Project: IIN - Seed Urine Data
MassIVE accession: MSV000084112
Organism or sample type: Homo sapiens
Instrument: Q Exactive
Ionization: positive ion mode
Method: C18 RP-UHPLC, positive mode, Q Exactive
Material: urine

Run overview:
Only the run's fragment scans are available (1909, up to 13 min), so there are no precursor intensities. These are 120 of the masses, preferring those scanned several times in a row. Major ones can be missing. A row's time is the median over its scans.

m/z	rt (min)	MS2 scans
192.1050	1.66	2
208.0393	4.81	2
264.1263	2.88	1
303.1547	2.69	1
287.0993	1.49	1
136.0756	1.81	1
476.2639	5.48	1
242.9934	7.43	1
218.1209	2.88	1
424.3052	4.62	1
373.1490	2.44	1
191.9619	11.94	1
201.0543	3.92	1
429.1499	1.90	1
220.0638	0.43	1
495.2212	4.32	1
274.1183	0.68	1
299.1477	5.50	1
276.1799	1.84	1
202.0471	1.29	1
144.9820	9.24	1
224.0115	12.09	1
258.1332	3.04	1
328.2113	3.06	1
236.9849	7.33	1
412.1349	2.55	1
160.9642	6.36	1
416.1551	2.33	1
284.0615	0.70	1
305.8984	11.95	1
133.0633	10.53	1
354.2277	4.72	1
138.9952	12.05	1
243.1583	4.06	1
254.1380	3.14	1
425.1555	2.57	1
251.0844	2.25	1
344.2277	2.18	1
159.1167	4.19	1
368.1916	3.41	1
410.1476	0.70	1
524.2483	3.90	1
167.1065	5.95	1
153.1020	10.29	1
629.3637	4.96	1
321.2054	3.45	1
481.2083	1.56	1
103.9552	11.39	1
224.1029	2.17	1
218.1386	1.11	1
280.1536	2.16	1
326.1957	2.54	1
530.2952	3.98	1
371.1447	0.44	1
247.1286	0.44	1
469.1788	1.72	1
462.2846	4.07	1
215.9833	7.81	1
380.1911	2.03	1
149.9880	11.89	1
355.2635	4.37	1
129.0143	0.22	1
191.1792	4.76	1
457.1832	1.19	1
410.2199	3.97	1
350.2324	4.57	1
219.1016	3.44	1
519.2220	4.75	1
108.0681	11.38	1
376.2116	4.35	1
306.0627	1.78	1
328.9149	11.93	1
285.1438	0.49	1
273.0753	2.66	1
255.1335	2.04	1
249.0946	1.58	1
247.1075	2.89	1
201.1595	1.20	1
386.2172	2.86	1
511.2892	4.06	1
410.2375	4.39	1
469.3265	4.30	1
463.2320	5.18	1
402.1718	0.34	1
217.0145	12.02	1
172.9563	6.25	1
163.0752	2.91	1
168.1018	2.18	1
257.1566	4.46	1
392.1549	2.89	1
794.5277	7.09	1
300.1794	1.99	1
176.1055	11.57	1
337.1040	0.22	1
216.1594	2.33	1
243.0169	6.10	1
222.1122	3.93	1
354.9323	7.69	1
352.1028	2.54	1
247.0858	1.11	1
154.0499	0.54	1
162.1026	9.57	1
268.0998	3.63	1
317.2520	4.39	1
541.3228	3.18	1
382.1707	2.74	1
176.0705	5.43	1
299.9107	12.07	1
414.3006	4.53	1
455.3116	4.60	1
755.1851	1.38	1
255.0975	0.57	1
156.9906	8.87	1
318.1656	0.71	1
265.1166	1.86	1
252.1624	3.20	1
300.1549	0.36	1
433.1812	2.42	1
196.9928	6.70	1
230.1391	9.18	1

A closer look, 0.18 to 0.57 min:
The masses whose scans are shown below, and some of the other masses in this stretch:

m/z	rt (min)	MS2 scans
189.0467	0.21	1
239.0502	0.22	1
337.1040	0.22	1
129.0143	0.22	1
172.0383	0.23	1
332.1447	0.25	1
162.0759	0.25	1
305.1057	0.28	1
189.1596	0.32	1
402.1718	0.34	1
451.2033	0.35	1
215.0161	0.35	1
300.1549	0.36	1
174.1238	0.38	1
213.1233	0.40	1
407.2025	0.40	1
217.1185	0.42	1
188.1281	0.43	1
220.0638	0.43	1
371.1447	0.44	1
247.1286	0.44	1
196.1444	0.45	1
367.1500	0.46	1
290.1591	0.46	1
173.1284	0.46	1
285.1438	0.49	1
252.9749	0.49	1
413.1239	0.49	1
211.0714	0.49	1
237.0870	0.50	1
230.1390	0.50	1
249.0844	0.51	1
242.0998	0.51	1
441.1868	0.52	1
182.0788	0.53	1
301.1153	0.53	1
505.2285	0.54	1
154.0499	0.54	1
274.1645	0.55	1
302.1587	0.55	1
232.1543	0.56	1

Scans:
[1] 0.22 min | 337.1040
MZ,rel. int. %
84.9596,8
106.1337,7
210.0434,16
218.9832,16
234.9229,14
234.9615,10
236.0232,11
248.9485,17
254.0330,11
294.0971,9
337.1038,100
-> Ion formula C18H18NaO5+; adduct and structure open. This ion alone may not settle the call.

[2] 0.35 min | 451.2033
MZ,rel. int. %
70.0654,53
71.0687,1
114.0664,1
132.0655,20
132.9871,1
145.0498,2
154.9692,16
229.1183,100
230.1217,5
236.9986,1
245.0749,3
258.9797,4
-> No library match. Ranked ion formulas (unconfirmed): C17H31N4O10+, score 0.27. Low-mass fragments fit 132.0655 C5H10NO3+, 70.0654 C4H8N+.

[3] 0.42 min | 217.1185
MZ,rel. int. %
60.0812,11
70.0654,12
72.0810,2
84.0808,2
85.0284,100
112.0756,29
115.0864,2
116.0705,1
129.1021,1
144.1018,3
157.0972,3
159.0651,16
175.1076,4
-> Tentative: 2,5-Bis(acetylamino)pentanoic acid (C9H16N2O4, [M+H]+), CC(=O)NCCCC(NC(C)=O)C(=O)O, or a close isomer.
Fragment ions: m/z 175.1076 C7H15N2O3+; m/z 159.0651 C7H11O4+; m/z 157.0972 C7H13N2O2+; m/z 144.1018 C7H14NO2+; m/z 129.1021 C6H13N2O+; m/z 116.0705 C5H10NO2+; m/z 115.0864 C5H11N2O+; m/z 112.0756 C6H10NO+; m/z 85.0284 C4H5O2+; m/z 84.0808 C5H10N+; m/z 70.0654 C4H8N+; m/z 60.0812 C3H10N+

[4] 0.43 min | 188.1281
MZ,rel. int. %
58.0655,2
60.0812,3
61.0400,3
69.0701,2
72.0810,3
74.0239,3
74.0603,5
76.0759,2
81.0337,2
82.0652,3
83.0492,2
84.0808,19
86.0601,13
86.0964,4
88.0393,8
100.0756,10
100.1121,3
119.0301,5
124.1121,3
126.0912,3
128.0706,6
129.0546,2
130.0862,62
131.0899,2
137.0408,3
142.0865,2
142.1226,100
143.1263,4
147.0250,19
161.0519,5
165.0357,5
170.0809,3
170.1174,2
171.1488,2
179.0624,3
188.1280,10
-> C9H18NO3+; most likely C9H17NO3 as [M+H]+. No structure assigned. (p = 0.96).
Fragment ions: m/z 188.1280 precursor; m/z 142.1226 C8H16NO+; m/z 130.0862 C6H12NO2+; m/z 128.0706 C6H10NO2+; m/z 100.0756 C5H10NO+; m/z 88.0393 C3H6NO2+; m/z 86.0601 C4H8NO+; m/z 84.0808 C5H10N+; m/z 74.0603 C3H8NO+

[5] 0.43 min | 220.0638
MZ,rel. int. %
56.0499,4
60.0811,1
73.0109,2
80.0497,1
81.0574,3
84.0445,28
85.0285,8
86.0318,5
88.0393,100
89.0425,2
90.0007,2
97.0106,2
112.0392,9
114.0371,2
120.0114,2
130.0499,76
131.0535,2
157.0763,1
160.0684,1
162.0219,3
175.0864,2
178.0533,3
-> C8H14NO4S+; most likely C8H13NO4S as [M+H]+. No structure assigned. (p = 0.97). Class: Carboxylic acids and derivatives.
Fragment ions: m/z 130.0499 C5H8NO3+; m/z 112.0392 C5H6NO2+; m/z 88.0393 C3H6NO2+; m/z 85.0285 C4H5O2+; m/z 84.0445 C4H6NO+
Chance of each structure for C8H13NO4S [M+H]+: N-acetylalliin, C=CCS(=O)CC(NC(C)=O)C(=O)O 13%; none of these 87%

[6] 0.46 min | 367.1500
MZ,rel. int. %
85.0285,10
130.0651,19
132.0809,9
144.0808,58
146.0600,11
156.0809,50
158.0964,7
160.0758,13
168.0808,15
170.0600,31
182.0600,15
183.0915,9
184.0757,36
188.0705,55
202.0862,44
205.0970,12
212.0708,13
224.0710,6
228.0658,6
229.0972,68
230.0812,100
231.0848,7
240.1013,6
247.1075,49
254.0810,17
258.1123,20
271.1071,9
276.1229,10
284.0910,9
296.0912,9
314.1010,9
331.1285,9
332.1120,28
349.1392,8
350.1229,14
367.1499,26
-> C17H22N2O7, [M+H]+: 1-beta-D-Glucopyranosyl-L-tryptophan or an isomer (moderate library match). NC(Cc1cn(C2OC(CO)C(O)C(O)C2O)c2ccccc12)C(=O)O.
Fragment ions: m/z 367.1499 precursor; m/z 332.1120 C17H18NO6+; m/z 314.1010 C17H16NO5+; m/z 276.1229 C15H18NO4+; m/z 258.1123 C15H16NO3+; m/z 240.1013 C15H14NO2+; m/z 230.0812 C13H12NO3+; m/z 229.0972 C13H13N2O2+; m/z 202.0862 C12H12NO2+; m/z 188.0705 C11H10NO2+; m/z 184.0757 C12H10NO+; m/z 183.0915 C12H11N2+; m/z 182.0600 C12H8NO+; m/z 170.0600 C11H8NO+; m/z 168.0808 C12H10N+; m/z 160.0758 C10H10NO+; m/z 158.0964 C11H12N+; m/z 156.0809 C11H10N+; m/z 146.0600 C9H8NO+; m/z 144.0808 C10H10N+; m/z 132.0809 C9H10N+; m/z 130.0651 C9H8N+; m/z 85.0285 C4H5O2+

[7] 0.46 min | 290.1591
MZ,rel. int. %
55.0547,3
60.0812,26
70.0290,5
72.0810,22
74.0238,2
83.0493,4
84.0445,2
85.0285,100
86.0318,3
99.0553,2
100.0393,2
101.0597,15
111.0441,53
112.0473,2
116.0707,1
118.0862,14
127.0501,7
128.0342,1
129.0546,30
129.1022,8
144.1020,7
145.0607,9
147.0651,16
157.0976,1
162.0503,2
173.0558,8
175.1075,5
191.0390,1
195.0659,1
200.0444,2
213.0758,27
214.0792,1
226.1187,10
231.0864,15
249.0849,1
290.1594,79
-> acylcarnitine; CAR 6:1;O2; C13H23NO6; [M+H]+.
Fragment ions: m/z 290.1594 precursor; m/z 231.0864 C10H15O6+; m/z 213.0758 C10H13O5+; m/z 147.0651 C6H11O4+; m/z 144.1020 C7H14NO2+; m/z 129.0546 C6H9O3+; m/z 118.0862 C5H12NO2+; m/z 111.0441 C6H7O2+; m/z 101.0597 C5H9O2+; m/z 85.0285 C4H5O2+; m/z 83.0493 C5H7O+; m/z 72.0810 C4H10N+; m/z 70.0290 C3H4NO+; m/z 60.0812 C3H10N+

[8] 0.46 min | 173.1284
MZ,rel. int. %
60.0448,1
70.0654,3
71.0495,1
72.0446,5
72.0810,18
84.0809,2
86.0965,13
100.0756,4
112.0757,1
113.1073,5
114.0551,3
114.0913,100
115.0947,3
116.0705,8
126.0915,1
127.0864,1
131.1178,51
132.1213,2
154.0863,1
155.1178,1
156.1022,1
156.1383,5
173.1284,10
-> N-(4-acetamidobutyl)acetamide, C8H16N2O2, [M+H]+, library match (level 2). SMILES CC(=O)NCCCCNC(C)=O.
Fragment ions: m/z 173.1284 precursor; m/z 155.1178 C8H15N2O+; m/z 131.1178 C6H15N2O+; m/z 126.0915 C7H12NO+; m/z 116.0705 C5H10NO2+; m/z 114.0913 C6H12NO+ (*CCCCNC(C)=O); m/z 113.1073 C6H13N2+; m/z 86.0965 C5H12N+; m/z 84.0809 C5H10N+; m/z 72.0810 C4H10N+; m/z 72.0446 C3H6NO+; m/z 70.0654 C4H8N+; m/z 60.0448 C2H6NO+

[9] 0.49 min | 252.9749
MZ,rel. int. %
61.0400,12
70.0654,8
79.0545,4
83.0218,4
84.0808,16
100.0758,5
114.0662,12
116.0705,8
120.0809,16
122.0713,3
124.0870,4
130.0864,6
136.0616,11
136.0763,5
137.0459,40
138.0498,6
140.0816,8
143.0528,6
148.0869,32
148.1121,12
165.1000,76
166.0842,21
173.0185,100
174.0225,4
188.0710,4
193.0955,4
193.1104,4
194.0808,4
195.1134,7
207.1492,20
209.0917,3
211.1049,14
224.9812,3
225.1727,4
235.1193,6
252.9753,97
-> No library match. No confident formula. Losses from the precursor: SO3 to 173.0185.

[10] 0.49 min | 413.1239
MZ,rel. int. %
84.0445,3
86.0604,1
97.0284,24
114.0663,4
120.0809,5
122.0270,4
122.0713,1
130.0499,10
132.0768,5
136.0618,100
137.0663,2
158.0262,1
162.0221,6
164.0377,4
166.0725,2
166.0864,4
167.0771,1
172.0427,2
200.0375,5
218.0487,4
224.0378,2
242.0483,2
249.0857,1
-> C15H21N6O6S+; most likely C15H20N6O6S as [M+H]+. No structure assigned. (p = 0.99). Class: 5'-deoxyribonucleosides.
Fragment ions: m/z 200.0375 C8H10NO3S+; m/z 164.0377 C5H10NO3S+; m/z 162.0221 C5H8NO3S+; m/z 136.0618 C5H6N5+; m/z 132.0768 C4H10N3O2+; m/z 130.0499 C5H8NO3+; m/z 122.0270 C3H8NO2S+; m/z 120.0809 C8H10N+; m/z 97.0284 C5H5O2+
Chance of each structure for C15H20N6O6S [M+H]+: CC(=O)NC(CSCC1OC(n2cnc3c(N)ncnc32)C(O)C1O)C(=O)O (in silico) 22%; none of these 78%

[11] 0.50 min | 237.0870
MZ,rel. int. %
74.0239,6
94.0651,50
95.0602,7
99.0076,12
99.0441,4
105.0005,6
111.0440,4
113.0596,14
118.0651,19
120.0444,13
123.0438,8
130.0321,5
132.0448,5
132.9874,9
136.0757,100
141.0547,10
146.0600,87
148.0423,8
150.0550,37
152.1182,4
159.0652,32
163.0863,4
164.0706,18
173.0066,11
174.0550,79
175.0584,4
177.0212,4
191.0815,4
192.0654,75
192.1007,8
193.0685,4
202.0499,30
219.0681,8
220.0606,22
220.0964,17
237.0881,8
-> C11H12N2O4, [M+H]+: Formylkynurenine or an isomer (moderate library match). OC(=O)C(N)CC(=O)c1ccccc1NC=O. Compound class: Organooxygen compounds.
Fragment ions: m/z 237.0881 precursor; m/z 220.0606 C11H10NO4+; m/z 202.0499 C11H8NO3+; m/z 192.0654 C10H10NO3+; m/z 191.0815 C10H11N2O2+; m/z 174.0550 C10H8NO2+; m/z 164.0706 C9H10NO2+; m/z 163.0863 C9H11N2O+; m/z 150.0550 C8H8NO2+; m/z 146.0600 C9H8NO+; m/z 136.0757 C8H10NO+; m/z 132.0448 C8H6NO+; m/z 120.0444 C7H6NO+; m/z 118.0651 C8H8N+; m/z 99.0076 C4H3O3+; m/z 94.0651 C6H8N+; m/z 74.0239 C2H4NO2+

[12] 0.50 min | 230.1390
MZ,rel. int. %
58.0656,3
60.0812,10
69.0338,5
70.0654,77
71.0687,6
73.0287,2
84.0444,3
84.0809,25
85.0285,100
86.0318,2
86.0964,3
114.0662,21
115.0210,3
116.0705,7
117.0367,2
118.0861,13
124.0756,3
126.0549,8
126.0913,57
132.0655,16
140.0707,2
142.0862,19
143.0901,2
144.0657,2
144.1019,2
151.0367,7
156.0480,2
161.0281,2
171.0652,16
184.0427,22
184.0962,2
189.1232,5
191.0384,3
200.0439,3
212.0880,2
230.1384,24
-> Level 3: CAR 4:1 | C11H19NO4 | [M+H]+. Double-bond position and branching are not determined.
Fragment ions: m/z 230.1384 precursor; m/z 171.0652 C8H11O4+; m/z 142.0862 C7H12NO2+; m/z 132.0655 C5H10NO3+; m/z 126.0913 C7H12NO+; m/z 126.0549 C6H8NO2+; m/z 118.0861 C5H12NO2+; m/z 85.0285 C4H5O2+; m/z 84.0809 C5H10N+; m/z 70.0654 C4H8N+; m/z 69.0338 C4H5O+; m/z 60.0812 C3H10N+

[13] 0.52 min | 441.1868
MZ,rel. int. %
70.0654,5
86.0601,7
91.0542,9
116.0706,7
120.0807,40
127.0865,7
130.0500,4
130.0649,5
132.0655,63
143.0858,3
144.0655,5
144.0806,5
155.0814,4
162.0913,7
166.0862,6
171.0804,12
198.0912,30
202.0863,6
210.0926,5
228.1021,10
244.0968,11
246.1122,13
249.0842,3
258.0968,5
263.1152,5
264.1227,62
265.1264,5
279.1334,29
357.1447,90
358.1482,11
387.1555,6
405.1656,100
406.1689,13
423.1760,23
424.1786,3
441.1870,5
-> C20H29N2O9+; most likely C20H28N2O9 as [M+H]+. No structure assigned. (p = 0.99). Class: Carboxylic acids and derivatives.
Fragment ions: m/z 441.1870 precursor; m/z 423.1760 C20H27N2O8+; m/z 405.1656 C20H25N2O7+; m/z 387.1555 C20H23N2O6+; m/z 357.1447 C19H21N2O5+; m/z 279.1334 C14H19N2O4+; m/z 264.1227 C14H18NO4+; m/z 258.0968 C11H16NO6+; m/z 246.1122 C14H16NO3+; m/z 244.0968 C14H14NO3+; m/z 228.1021 C14H14NO2+; m/z 202.0863 C12H12NO2+; m/z 198.0912 C13H12NO+; m/z 171.0804 C12H11O+; m/z 166.0862 C9H12NO2+; m/z 162.0913 C10H12NO+; m/z 144.0806 C10H10N+; m/z 144.0655 C6H10NO3+; m/z 132.0655 C5H10NO3+; m/z 130.0649 C9H8N+; m/z 127.0865 C6H11N2O+; m/z 120.0807 C8H10N+; m/z 116.0706 C5H10NO2+; m/z 91.0542 C7H7+; m/z 86.0601 C4H8NO+; m/z 70.0654 C4H8N+
Chance of each structure for C20H28N2O9 [M+H]+: O=C(CNC(Cc1ccccc1)C(=O)N1CC(O)CC1C(=O)O)C(O)C(O)C(O)CO (in silico) 19%; none of these 81%

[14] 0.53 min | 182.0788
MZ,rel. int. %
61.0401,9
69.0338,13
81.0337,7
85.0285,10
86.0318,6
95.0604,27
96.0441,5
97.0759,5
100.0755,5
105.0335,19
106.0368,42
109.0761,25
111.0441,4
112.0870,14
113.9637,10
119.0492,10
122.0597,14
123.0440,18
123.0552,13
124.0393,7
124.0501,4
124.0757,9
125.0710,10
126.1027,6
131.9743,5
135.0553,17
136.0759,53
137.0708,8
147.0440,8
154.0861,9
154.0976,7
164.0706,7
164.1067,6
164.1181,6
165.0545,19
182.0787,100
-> Best ion formula, uncertain: C7H13NNaO3+. This ion alone may not settle the call.

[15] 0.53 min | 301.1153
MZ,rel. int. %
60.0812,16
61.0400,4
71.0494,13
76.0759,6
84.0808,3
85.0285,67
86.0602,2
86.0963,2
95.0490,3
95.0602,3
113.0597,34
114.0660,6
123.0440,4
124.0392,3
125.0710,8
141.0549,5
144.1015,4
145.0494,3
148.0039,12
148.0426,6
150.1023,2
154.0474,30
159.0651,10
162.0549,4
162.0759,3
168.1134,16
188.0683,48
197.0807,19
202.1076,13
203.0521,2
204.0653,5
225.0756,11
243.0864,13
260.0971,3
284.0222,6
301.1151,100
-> Tentatively NC(Cc1ccccc1)C(=O)N1CC(O)CC1C(=O)O or a related isomer (C14H18N2O4, [M+Na]+). (p = 0.58). Class: Carboxylic acids and derivatives. This ion alone may not settle the call.
Fragment ions: m/z 301.1151 precursor; m/z 243.0864 C12H14NNaO3+•; m/z 225.0756 C12H12NNaO2+•; m/z 204.0653 C11H10NO3+; m/z 202.1076 C9H16NO4+; m/z 197.0807 C10H13O4+; m/z 188.0683 C9H11NNaO2+; m/z 162.0759 C6H12NO4+; m/z 162.0549 C9H8NO2+; m/z 159.0651 C7H11O4+; m/z 154.0474 C5H9NNaO3+; m/z 145.0494 C6H9O4+; m/z 144.1015 C7H14NO2+; m/z 141.0549 C7H9O3+; m/z 125.0710 C6H9N2O+; m/z 124.0392 C6H6NO2+; m/z 123.0440 C7H7O2+; m/z 113.0597 C6H9O2+; m/z 95.0602 C5H7N2+; m/z 85.0285 C4H5O2+; m/z 84.0808 C5H10N+; m/z 76.0759 C3H10NO+; m/z 71.0494 C4H7O+; m/z 60.0812 C3H10N+

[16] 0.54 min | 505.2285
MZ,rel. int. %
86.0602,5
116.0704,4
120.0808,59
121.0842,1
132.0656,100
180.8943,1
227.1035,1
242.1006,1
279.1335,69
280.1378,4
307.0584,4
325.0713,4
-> C24H33N4O8+; most likely C24H32N4O8 as [M+H]+. No structure assigned. (p = 1.00). Class: Carboxylic acids and derivatives.
Fragment ions: m/z 279.1335 C14H19N2O4+; m/z 132.0656 C5H10NO3+; m/z 120.0808 C8H10N+; m/z 86.0602 C4H8NO+
Chance of each structure for C24H32N4O8 [M+H]+: O=C(O)CCC(NC(=O)C1CCCN1)C(=O)NC(Cc1ccccc1)C(=O)N1CC(O)CC1C(=O)O (in silico) 10%; none of these 90%

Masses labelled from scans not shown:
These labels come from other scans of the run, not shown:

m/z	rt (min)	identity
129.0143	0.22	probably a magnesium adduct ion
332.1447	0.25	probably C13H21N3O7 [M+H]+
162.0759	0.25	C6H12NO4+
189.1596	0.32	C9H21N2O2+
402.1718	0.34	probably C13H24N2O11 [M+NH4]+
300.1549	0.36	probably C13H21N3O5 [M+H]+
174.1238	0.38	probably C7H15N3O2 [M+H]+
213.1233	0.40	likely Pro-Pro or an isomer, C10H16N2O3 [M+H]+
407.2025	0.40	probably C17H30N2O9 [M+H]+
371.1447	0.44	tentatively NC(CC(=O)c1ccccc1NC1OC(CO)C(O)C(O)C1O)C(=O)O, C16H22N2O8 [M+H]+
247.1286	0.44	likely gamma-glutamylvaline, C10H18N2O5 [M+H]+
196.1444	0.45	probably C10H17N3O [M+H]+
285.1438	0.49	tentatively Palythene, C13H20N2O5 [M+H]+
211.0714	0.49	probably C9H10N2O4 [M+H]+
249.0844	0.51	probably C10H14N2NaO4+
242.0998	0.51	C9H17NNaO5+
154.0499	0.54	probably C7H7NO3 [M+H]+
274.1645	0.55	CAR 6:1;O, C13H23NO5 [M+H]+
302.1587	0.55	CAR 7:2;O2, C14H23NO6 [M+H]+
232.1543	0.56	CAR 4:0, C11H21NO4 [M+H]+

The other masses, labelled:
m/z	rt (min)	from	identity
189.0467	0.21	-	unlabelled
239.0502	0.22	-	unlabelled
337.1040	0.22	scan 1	probably C18H18NaO5+
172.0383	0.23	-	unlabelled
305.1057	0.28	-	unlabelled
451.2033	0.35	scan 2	unlabelled
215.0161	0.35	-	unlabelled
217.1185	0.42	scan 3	tentatively 2,5-Bis(acetylamino)pentanoic acid or an isomer, C9H16N2O4 [M+H]+
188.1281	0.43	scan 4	probably C9H17NO3 [M+H]+
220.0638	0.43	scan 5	probably C8H13NO4S [M+H]+
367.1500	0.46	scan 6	tentatively 1-beta-D-Glucopyranosyl-L-tryptophan or an isomer, C17H22N2O7 [M+H]+
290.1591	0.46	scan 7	CAR 6:1;O2, C13H23NO6 [M+H]+
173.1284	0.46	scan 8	putatively N-(4-acetamidobutyl)acetamide, C8H16N2O2 [M+H]+
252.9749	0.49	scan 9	unlabelled
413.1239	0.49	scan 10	probably C15H20N6O6S [M+H]+
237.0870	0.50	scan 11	tentatively Formylkynurenine or an isomer, C11H12N2O4 [M+H]+
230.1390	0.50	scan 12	CAR 4:1, C11H19NO4 [M+H]+
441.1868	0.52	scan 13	probably C20H28N2O9 [M+H]+
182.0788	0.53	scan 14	tentatively C7H13NNaO3+
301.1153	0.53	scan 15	tentatively NC(Cc1ccccc1)C(=O)N1CC(O)CC1C(=O)O or an isomer, C14H18N2O4 [M+Na]+
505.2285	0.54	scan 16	probably C24H32N4O8 [M+H]+